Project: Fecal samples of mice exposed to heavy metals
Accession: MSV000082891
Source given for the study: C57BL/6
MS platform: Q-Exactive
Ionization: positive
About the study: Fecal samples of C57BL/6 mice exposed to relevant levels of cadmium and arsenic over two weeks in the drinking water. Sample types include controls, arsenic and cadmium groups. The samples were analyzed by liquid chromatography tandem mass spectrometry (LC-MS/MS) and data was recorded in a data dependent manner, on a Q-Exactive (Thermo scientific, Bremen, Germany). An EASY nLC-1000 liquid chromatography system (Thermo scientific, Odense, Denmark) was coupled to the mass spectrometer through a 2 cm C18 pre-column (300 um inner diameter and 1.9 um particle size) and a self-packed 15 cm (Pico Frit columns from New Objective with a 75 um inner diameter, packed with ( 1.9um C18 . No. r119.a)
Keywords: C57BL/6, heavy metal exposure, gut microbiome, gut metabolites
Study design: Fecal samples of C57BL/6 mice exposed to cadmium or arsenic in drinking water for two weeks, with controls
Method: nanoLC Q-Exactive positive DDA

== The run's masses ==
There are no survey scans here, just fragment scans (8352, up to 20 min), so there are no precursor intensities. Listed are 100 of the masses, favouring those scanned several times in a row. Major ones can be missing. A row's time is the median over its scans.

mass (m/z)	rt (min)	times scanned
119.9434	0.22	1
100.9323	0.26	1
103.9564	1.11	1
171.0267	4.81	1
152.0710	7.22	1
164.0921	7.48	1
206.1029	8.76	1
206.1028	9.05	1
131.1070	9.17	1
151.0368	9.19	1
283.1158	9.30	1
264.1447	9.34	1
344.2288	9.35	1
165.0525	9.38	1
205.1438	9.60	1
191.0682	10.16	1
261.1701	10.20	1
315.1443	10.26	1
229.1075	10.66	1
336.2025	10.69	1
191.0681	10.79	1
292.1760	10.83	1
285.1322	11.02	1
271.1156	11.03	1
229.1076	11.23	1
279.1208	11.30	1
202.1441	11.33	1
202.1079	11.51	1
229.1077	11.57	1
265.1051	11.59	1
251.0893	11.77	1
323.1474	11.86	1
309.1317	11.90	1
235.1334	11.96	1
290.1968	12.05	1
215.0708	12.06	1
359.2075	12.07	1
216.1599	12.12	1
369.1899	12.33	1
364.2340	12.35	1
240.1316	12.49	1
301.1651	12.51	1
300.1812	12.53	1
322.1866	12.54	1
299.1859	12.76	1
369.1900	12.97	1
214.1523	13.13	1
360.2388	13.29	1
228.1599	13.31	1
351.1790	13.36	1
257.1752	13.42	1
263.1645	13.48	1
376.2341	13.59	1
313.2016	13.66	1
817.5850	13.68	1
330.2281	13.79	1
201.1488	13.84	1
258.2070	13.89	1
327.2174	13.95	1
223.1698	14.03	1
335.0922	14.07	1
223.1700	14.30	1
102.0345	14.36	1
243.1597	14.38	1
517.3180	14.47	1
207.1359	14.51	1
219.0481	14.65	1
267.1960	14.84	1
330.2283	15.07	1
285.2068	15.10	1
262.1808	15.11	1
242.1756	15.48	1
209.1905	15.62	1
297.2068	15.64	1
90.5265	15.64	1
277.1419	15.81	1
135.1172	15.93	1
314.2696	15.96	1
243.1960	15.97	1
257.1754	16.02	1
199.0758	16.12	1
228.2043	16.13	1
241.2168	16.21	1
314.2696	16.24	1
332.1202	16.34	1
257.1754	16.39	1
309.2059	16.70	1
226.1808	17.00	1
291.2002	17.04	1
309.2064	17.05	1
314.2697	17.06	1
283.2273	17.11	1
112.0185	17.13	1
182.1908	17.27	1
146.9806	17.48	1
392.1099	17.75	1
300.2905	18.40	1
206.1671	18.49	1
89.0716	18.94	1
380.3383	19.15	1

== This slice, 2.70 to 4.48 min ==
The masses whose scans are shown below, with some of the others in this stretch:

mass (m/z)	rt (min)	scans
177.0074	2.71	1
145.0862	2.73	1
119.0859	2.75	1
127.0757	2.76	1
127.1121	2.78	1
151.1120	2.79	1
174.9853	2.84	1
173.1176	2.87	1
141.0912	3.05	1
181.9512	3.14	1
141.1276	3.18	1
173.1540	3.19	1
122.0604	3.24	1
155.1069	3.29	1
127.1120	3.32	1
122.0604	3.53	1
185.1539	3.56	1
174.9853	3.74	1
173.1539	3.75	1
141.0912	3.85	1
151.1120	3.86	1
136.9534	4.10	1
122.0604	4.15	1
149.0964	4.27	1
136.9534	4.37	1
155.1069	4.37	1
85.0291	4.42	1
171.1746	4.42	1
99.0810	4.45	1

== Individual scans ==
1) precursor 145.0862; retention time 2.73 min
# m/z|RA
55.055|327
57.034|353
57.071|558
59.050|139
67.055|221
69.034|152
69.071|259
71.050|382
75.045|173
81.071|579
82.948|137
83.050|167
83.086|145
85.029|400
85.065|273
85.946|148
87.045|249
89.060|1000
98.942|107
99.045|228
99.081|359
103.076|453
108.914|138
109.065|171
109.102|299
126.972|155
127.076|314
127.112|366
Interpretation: Likely formula C7H12O3 ([M+H]+, ion C7H13O3+). (p = 0.97).
Assigned peaks: m/z 127.076 C7H11O2+ loss of H2O | m/z 109.065 C7H9O+ loss of 2 H2O | m/z 103.076 C5H11O2+ loss of C2H2O | m/z 99.081 C6H11O+ loss of CH2O2 | m/z 99.045 C5H7O2+ loss of C2H6O | m/z 89.060 C4H9O2+ loss of C3H4O | m/z 87.045 C4H7O2+ loss of C3H6O | m/z 85.065 C5H9O+ loss of C2H4O2 | m/z 85.029 C4H5O2+ loss of C3H8O | m/z 83.086 C6H11+ loss of CH2O3 | m/z 83.050 C5H7O+ loss of C2H6O2 | m/z 81.071 C6H9+ loss of CH2O2 + H2O | m/z 75.045 C3H7O2+ loss of C4H6O | m/z 71.050 C4H7O+ loss of C3H6O2 | m/z 69.071 C5H9+ loss of C2H4O3 | m/z 69.034 C4H5O+ loss of C3H8O2 | m/z 67.055 C5H7+ loss of C2H6O3 | m/z 59.050 C3H7O+ loss of C4H6O2 | m/z 57.071 C4H9+ loss of C3H4O3 | m/z 57.034 C3H5O+ loss of C4H8O2 | m/z 55.055 C4H7+ loss of C3H6O3

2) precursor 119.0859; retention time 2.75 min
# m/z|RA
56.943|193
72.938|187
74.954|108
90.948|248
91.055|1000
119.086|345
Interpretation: Composition C9H11+; not identified further. Possibly formed in the source. (p = 0.93).
Assigned peaks: m/z 119.086 precursor | m/z 91.055 C7H7+ loss of C2H4

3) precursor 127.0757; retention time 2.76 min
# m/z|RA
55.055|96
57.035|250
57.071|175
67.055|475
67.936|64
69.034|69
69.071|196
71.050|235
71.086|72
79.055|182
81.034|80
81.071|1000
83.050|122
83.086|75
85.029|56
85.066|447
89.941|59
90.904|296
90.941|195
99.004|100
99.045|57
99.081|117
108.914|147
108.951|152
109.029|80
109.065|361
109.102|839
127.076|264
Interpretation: Composition C7H11O2+; not identified further. (p = 1.00).
Assigned peaks: m/z 127.076 precursor | m/z 109.065 C7H9O+ loss of H2O | m/z 99.081 C6H11O+ loss of CO | m/z 99.045 C5H7O2+ loss of C2H4 | m/z 85.066 C5H9O+ loss of C2H2O | m/z 85.029 C4H5O2+ loss of C3H6 | m/z 83.086 C6H11+ loss of CO2 | m/z 83.050 C5H7O+ loss of C2H4O | m/z 81.071 C6H9+ loss of CH2O2 | m/z 81.034 C5H5O+ loss of C2H6O | m/z 79.055 C6H7+ loss of CH4O2 | m/z 71.086 C5H11+ loss of C2O2 | m/z 71.050 C4H7O+ loss of C3H4O | m/z 69.071 C5H9+ loss of C2H2O2 | m/z 69.034 C4H5O+ loss of C3H6O | m/z 67.055 C5H7+ loss of C2H4O2 | m/z 57.071 C4H9+ loss of C3H2O2 | m/z 57.035 C3H5O+ loss of C4H6O | m/z 55.055 C4H7+ loss of C3H4O2

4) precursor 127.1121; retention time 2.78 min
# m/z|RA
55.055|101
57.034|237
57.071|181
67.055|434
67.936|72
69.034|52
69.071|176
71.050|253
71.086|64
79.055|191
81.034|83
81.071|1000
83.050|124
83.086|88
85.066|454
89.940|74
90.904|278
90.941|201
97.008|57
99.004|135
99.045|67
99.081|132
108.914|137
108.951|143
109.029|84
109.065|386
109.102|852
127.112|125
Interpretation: Composition C8H15O+; not identified further. (p = 1.00).
Assigned peaks: m/z 127.112 precursor | m/z 109.102 C8H13+ loss of H2O | m/z 99.081 C6H11O+ loss of C2H4 | m/z 85.066 C5H9O+ loss of C3H6 | m/z 83.086 C6H11+ loss of C2H4O | m/z 83.050 C5H7O+ loss of C3H8 | m/z 81.071 C6H9+ loss of C2H6O | m/z 79.055 C6H7+ | m/z 71.086 C5H11+ loss of C3H4O | m/z 71.050 C4H7O+ loss of C4H8 | m/z 69.071 C5H9+ loss of C3H6O | m/z 69.034 C4H5O+ loss of C4H10 | m/z 67.055 C5H7+ loss of C3H8O | m/z 57.071 C4H9+ loss of C4H6O | m/z 57.034 C3H5O+ loss of C5H10 | m/z 55.055 C4H7+ loss of C4H8O

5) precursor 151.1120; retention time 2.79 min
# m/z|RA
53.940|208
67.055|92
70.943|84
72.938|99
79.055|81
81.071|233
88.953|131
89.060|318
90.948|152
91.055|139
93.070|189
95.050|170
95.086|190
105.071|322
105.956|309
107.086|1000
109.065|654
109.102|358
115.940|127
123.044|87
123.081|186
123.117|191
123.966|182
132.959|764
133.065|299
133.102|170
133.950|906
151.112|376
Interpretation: Composition C10H15O+; not identified further. (p = 0.98).
Assigned peaks: m/z 151.112 precursor | m/z 133.102 C10H13+ loss of H2O | m/z 123.117 C9H15+ loss of CO | m/z 109.102 C8H13+ loss of C2H2O | m/z 109.065 C7H9O+ loss of C3H6 | m/z 107.086 C8H11+ loss of C2H4O | m/z 105.071 C8H9+ loss of C2H6O | m/z 95.086 C7H11+ loss of C3H4O | m/z 95.050 C6H7O+ loss of C4H8 | m/z 93.070 C7H9+ loss of C3H6O | m/z 91.055 C7H7+ loss of C3H8O | m/z 81.071 C6H9+ loss of C4H6O | m/z 79.055 C6H7+ loss of C4H8O | m/z 67.055 C5H7+ loss of C5H8O

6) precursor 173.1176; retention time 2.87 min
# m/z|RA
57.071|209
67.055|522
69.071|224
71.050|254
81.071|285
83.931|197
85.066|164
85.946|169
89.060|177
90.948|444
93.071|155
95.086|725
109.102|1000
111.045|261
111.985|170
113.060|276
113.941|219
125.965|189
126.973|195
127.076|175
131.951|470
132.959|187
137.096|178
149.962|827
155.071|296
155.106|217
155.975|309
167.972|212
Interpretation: Likely formula C9H16O3 ([M+H]+, ion C9H17O3+). (p = 0.99).
Assigned peaks: m/z 137.096 C9H13O+ loss of 2 H2O | m/z 127.076 C7H11O2+ loss of C2H6O | m/z 113.060 C6H9O2+ loss of C3H8O | m/z 111.045 C6H7O2+ | m/z 109.102 C8H13+ loss of CH2O2 + H2O | m/z 95.086 C7H11+ loss of C2H6O3 | m/z 93.071 C7H9+ | m/z 89.060 C4H9O2+ loss of C5H8O | m/z 85.066 C5H9O+ loss of C4H8O2 | m/z 81.071 C6H9+ loss of C3H8O3 | m/z 71.050 C4H7O+ | m/z 69.071 C5H9+ | m/z 67.055 C5H7+ | m/z 57.071 C4H9+

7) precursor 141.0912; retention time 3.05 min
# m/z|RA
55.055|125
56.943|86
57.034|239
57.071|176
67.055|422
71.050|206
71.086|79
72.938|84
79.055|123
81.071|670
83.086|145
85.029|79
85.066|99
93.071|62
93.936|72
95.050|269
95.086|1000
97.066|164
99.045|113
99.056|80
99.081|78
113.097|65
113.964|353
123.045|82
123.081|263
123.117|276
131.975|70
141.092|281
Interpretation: Likely formula C8H12O2 ([M+H]+, ion C8H13O2+). (p = 0.87).
Assigned peaks: m/z 141.092 precursor | m/z 113.097 C7H13O+ loss of CO | m/z 99.081 C6H11O+ loss of C2H2O | m/z 99.045 C5H7O2+ loss of C3H6 | m/z 97.066 C6H9O+ loss of C2H4O | m/z 95.086 C7H11+ loss of CH2O2 | m/z 95.050 C6H7O+ loss of C2H6O | m/z 93.071 C7H9+ loss of CH4O2 | m/z 85.066 C5H9O+ loss of C3H4O | m/z 85.029 C4H5O2+ loss of C4H8 | m/z 83.086 C6H11+ loss of C2H2O2 | m/z 81.071 C6H9+ loss of C2H4O2 | m/z 79.055 C6H7+ loss of C2H6O2 | m/z 71.086 C5H11+ loss of C3H2O2 | m/z 71.050 C4H7O+ loss of C4H6O | m/z 67.055 C5H7+ loss of C3H6O2 | m/z 57.071 C4H9+ loss of C4H4O2 | m/z 57.034 C3H5O+ loss of C5H8O | m/z 55.055 C4H7+ loss of C4H6O2

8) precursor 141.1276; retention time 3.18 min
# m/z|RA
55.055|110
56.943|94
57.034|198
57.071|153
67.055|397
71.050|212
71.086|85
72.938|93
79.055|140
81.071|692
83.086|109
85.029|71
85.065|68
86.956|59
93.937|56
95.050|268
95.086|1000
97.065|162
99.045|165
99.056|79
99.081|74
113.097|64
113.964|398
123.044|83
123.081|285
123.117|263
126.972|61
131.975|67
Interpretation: Likely formula C9H16O ([M+H]+, ion C9H17O+). (p = 0.98).
Assigned peaks: m/z 123.117 C9H15+ loss of H2O | m/z 113.097 C7H13O+ loss of C2H4 | m/z 99.081 C6H11O+ loss of C3H6 | m/z 97.065 C6H9O+ loss of C3H8 | m/z 95.086 C7H11+ loss of C2H6O | m/z 85.065 C5H9O+ loss of C4H8 | m/z 83.086 C6H11+ loss of C3H6O | m/z 81.071 C6H9+ loss of C3H8O | m/z 79.055 C6H7+ | m/z 71.086 C5H11+ loss of C4H6O | m/z 71.050 C4H7O+ loss of C5H10 | m/z 67.055 C5H7+ loss of C4H10O | m/z 57.071 C4H9+ loss of C5H8O | m/z 57.034 C3H5O+ loss of C6H12 | m/z 55.055 C4H7+ loss of C5H10O

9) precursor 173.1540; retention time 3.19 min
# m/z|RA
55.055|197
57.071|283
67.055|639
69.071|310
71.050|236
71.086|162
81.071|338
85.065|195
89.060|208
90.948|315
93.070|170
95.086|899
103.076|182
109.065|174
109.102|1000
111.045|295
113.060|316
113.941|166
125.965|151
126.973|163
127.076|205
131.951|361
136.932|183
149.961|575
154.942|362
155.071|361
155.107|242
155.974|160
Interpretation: Composition C10H21O2+; not identified further. (p = 0.99).
Assigned peaks: m/z 109.102 C8H13+ | m/z 103.076 C5H11O2+ loss of C5H10 | m/z 95.086 C7H11+ | m/z 93.070 C7H9+ | m/z 85.065 C5H9O+ loss of C5H12O | m/z 81.071 C6H9+ | m/z 71.086 C5H11+ | m/z 71.050 C4H7O+ | m/z 69.071 C5H9+ | m/z 67.055 C5H7+ | m/z 57.071 C4H9+ | m/z 55.055 C4H7+

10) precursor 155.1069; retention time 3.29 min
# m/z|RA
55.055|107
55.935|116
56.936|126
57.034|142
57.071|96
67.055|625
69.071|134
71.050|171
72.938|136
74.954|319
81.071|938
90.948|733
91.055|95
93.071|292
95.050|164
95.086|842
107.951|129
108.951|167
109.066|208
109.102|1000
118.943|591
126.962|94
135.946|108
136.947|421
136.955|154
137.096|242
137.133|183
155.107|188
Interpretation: Composition C9H15O2+; not identified further. (p = 0.99).
Assigned peaks: m/z 155.107 precursor | m/z 137.096 C9H13O+ loss of H2O | m/z 109.102 C8H13+ loss of CH2O2 | m/z 109.066 C7H9O+ loss of C2H6O | m/z 95.086 C7H11+ loss of C2H4O2 | m/z 95.050 C6H7O+ loss of C3H8O | m/z 93.071 C7H9+ loss of C2H6O2 | m/z 91.055 C7H7+ | m/z 81.071 C6H9+ loss of C3H6O2 | m/z 71.050 C4H7O+ loss of C5H8O | m/z 69.071 C5H9+ loss of C4H6O2 | m/z 67.055 C5H7+ loss of C4H8O2 | m/z 57.071 C4H9+ loss of C5H6O2 | m/z 57.034 C3H5O+ loss of C6H10O | m/z 55.055 C4H7+

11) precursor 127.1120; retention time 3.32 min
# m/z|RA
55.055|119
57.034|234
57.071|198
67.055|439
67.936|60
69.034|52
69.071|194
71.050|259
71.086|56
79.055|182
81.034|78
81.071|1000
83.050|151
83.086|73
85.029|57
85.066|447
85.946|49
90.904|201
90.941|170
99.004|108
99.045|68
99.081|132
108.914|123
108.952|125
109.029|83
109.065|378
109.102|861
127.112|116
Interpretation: Likely formula C8H14O ([M+H]+, ion C8H15O+). (p = 0.88).
Assigned peaks: m/z 127.112 precursor | m/z 109.102 C8H13+ loss of H2O | m/z 99.081 C6H11O+ loss of C2H4 | m/z 85.066 C5H9O+ loss of C3H6 | m/z 83.086 C6H11+ loss of C2H4O | m/z 83.050 C5H7O+ loss of C3H8 | m/z 81.071 C6H9+ loss of C2H6O | m/z 79.055 C6H7+ | m/z 71.086 C5H11+ loss of C3H4O | m/z 71.050 C4H7O+ loss of C4H8 | m/z 69.071 C5H9+ loss of C3H6O | m/z 69.034 C4H5O+ loss of C4H10 | m/z 67.055 C5H7+ loss of C3H8O | m/z 57.071 C4H9+ loss of C4H6O | m/z 57.034 C3H5O+ loss of C5H10 | m/z 55.055 C4H7+ loss of C4H8O

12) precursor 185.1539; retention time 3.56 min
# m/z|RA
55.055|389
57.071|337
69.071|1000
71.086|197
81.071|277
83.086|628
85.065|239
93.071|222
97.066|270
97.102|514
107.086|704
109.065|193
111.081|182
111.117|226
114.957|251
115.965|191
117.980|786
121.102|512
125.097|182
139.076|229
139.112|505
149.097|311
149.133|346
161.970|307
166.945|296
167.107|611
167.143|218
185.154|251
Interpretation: Likely formula C11H20O2 ([M+H]+, ion C11H21O2+). (p = 0.93).
Assigned peaks: m/z 185.154 precursor | m/z 167.143 C11H19O+ loss of H2O | m/z 149.133 C11H17+ loss of 2 H2O | m/z 139.112 C9H15O+ loss of C2H6O | m/z 125.097 C8H13O+ loss of C3H8O | m/z 121.102 C9H13+ | m/z 111.117 C8H15+ loss of C3H6O2 | m/z 111.081 C7H11O+ loss of C4H10O | m/z 107.086 C8H11+ | m/z 97.102 C7H13+ loss of C4H8O2 | m/z 97.066 C6H9O+ loss of C5H12O | m/z 93.071 C7H9+ | m/z 85.065 C5H9O+ | m/z 83.086 C6H11+ | m/z 81.071 C6H9+ | m/z 71.086 C5H11+ | m/z 69.071 C5H9+ | m/z 57.071 C4H9+ | m/z 55.055 C4H7+

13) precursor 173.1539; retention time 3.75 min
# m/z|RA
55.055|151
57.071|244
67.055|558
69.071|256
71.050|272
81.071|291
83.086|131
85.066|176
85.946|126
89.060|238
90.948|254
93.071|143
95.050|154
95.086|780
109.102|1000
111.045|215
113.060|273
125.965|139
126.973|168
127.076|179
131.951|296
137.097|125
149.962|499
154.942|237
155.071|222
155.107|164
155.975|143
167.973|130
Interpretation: Likely formula C10H20O2 ([M+H]+, ion C10H21O2+). (p = 0.92).
Assigned peaks: m/z 109.102 C8H13+ | m/z 95.086 C7H11+ | m/z 93.071 C7H9+ | m/z 85.066 C5H9O+ loss of C5H12O | m/z 83.086 C6H11+ loss of C4H10O2 | m/z 81.071 C6H9+ | m/z 71.050 C4H7O+ | m/z 69.071 C5H9+ | m/z 67.055 C5H7+ | m/z 57.071 C4H9+ | m/z 55.055 C4H7+
Possible structures for C10H20O2 [M+H]+ (probability): 11% Terpin, CC1(O)CCC(C(C)(C)O)CC1 | 89% other

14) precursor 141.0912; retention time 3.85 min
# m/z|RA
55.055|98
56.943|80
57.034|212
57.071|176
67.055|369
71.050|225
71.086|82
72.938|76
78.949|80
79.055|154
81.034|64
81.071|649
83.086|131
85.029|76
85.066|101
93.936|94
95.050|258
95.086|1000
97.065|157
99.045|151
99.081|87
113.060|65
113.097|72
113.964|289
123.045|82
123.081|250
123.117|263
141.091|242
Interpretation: Likely formula C8H12O2 ([M+H]+, ion C8H13O2+). (p = 0.87).
Assigned peaks: m/z 141.091 precursor | m/z 113.097 C7H13O+ loss of CO | m/z 113.060 C6H9O2+ loss of C2H4 | m/z 99.081 C6H11O+ loss of C2H2O | m/z 99.045 C5H7O2+ loss of C3H6 | m/z 97.065 C6H9O+ loss of C2H4O | m/z 95.086 C7H11+ loss of CH2O2 | m/z 95.050 C6H7O+ loss of C2H6O | m/z 85.066 C5H9O+ loss of C3H4O | m/z 85.029 C4H5O2+ loss of C4H8 | m/z 83.086 C6H11+ loss of C2H2O2 | m/z 81.071 C6H9+ loss of C2H4O2 | m/z 81.034 C5H5O+ loss of C3H8O | m/z 79.055 C6H7+ loss of C2H6O2 | m/z 71.086 C5H11+ loss of C3H2O2 | m/z 71.050 C4H7O+ loss of C4H6O | m/z 67.055 C5H7+ loss of C3H6O2 | m/z 57.071 C4H9+ loss of C4H4O2 | m/z 57.034 C3H5O+ loss of C5H8O | m/z 55.055 C4H7+ loss of C4H6O2

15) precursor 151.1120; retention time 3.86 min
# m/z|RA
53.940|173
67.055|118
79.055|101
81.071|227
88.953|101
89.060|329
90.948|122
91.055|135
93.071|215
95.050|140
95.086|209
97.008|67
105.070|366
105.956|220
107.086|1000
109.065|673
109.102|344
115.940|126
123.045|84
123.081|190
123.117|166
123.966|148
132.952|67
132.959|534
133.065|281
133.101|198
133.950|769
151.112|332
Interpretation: Composition C10H15O+; not identified further. (p = 0.98).
Assigned peaks: m/z 151.112 precursor | m/z 133.101 C10H13+ loss of H2O | m/z 123.117 C9H15+ loss of CO | m/z 109.102 C8H13+ loss of C2H2O | m/z 109.065 C7H9O+ loss of C3H6 | m/z 107.086 C8H11+ loss of C2H4O | m/z 105.070 C8H9+ loss of C2H6O | m/z 95.086 C7H11+ loss of C3H4O | m/z 95.050 C6H7O+ loss of C4H8 | m/z 93.071 C7H9+ loss of C3H6O | m/z 91.055 C7H7+ loss of C3H8O | m/z 81.071 C6H9+ loss of C4H6O | m/z 79.055 C6H7+ loss of C4H8O | m/z 67.055 C5H7+ loss of C5H8O

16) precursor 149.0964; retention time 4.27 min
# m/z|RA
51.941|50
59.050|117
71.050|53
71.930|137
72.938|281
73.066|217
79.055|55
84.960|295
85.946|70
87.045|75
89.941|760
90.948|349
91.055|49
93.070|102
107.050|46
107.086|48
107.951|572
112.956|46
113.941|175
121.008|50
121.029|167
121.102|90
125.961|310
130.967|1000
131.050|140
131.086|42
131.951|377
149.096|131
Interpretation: Best ion formula, uncertain: C10H13O+. Another ion of the same compound would help confirm this. Much of the strong signal is not assigned to this ion.

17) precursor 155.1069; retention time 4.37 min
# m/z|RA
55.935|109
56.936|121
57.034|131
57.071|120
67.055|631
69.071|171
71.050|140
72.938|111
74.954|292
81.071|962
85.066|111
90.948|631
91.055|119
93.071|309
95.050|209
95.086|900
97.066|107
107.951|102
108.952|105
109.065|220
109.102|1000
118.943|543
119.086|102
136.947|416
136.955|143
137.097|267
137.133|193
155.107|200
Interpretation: Composition C9H15O2+; not identified further. (p = 0.99).
Assigned peaks: m/z 155.107 precursor | m/z 137.097 C9H13O+ loss of H2O | m/z 119.086 C9H11+ loss of 2 H2O | m/z 109.102 C8H13+ loss of CH2O2 | m/z 109.065 C7H9O+ loss of C2H6O | m/z 97.066 C6H9O+ loss of C3H6O | m/z 95.086 C7H11+ loss of C2H4O2 | m/z 95.050 C6H7O+ loss of C3H8O | m/z 93.071 C7H9+ loss of C2H6O2 | m/z 91.055 C7H7+ | m/z 85.066 C5H9O+ loss of C4H6O | m/z 81.071 C6H9+ loss of C3H6O2 | m/z 71.050 C4H7O+ loss of C5H8O | m/z 69.071 C5H9+ loss of C4H6O2 | m/z 67.055 C5H7+ loss of C4H8O2 | m/z 57.071 C4H9+ loss of C5H6O2 | m/z 57.034 C3H5O+ loss of C6H10O

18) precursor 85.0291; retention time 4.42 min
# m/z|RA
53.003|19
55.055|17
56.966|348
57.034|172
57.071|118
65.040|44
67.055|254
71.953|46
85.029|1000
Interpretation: Likely formula C4H4O2 ([M+H]+, ion C4H5O2+).

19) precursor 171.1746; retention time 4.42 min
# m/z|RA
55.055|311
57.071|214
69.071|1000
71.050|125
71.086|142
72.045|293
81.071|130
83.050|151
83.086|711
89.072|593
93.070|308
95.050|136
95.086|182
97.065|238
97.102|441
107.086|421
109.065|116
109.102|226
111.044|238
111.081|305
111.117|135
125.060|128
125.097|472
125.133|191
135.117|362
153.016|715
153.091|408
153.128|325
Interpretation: Likely formula C11H22O ([M+H]+, ion C11H23O+).

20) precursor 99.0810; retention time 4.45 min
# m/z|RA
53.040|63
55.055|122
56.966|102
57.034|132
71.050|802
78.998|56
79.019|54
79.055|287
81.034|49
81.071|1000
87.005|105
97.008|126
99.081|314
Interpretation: Likely formula C6H10O ([M+H]+, ion C6H11O+). (p = 0.74).
Assigned peaks: m/z 99.081 precursor | m/z 81.071 C6H9+ loss of H2O | m/z 71.050 C4H7O+ loss of C2H4 | m/z 57.034 C3H5O+ loss of C3H6 | m/z 55.055 C4H7+ loss of C2H4O | m/z 53.040 C4H5+ loss of C2H6O
Possible structures for C6H10O [M+H]+ (probability): 12% Cyclohexanone, O=C1CCCCC1 | 8% 3-methylcyclopentanone, CC1CCC(=O)C1 | 7% 4-hexen-3-one, CC=CC(=O)CC | 73% other

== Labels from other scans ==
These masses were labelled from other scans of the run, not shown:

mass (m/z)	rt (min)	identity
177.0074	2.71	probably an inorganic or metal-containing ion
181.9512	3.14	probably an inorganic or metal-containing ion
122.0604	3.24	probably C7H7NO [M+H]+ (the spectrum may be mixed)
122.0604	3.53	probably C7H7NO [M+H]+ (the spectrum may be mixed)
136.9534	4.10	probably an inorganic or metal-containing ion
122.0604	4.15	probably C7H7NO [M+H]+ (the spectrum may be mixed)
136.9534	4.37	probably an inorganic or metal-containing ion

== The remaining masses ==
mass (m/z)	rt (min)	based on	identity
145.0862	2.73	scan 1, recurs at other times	probably C7H12O3 [M+H]+ (perhaps background, or a peak's tail)
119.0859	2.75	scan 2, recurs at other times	probably C9H11+ (perhaps background, or a peak's tail)
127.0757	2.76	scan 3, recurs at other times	C7H11O2+ (perhaps background, or a peak's tail)
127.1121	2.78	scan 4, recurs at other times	C8H15O+ (perhaps background, or a peak's tail)
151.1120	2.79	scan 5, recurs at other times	C10H15O+ (perhaps background, or a peak's tail)
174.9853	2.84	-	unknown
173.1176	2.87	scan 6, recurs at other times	probably C9H16O3 [M+H]+ (perhaps background, or a peak's tail)
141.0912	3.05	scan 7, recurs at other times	probably C8H12O2 [M+H]+ (perhaps background, or a peak's tail)
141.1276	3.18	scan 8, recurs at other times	probably C9H16O [M+H]+ (perhaps background, or a peak's tail)
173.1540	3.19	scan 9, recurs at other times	C10H21O2+ (perhaps background, or a peak's tail)
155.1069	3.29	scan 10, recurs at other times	C9H15O2+ (perhaps background, or a peak's tail)
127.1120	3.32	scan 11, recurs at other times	probably C8H14O [M+H]+ (perhaps background, or a peak's tail)
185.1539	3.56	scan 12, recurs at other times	probably C11H20O2 [M+H]+ (perhaps background, or a peak's tail)
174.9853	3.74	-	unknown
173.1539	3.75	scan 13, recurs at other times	probably C10H20O2 [M+H]+ (perhaps background, or a peak's tail)
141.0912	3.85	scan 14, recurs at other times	probably C8H12O2 [M+H]+ (perhaps background, or a peak's tail)
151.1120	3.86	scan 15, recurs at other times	C10H15O+ (perhaps background, or a peak's tail)
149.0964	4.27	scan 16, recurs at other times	tentatively C10H13O+ (the spectrum may be mixed) (perhaps background, or a peak's tail)
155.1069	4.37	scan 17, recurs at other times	C9H15O2+ (perhaps background, or a peak's tail)
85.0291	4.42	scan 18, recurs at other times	probably C4H4O2 [M+H]+ (perhaps background, or a peak's tail)
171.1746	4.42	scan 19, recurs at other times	probably C11H22O [M+H]+ (perhaps background, or a peak's tail)
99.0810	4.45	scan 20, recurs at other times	probably C6H10O [M+H]+ (perhaps background, or a peak's tail)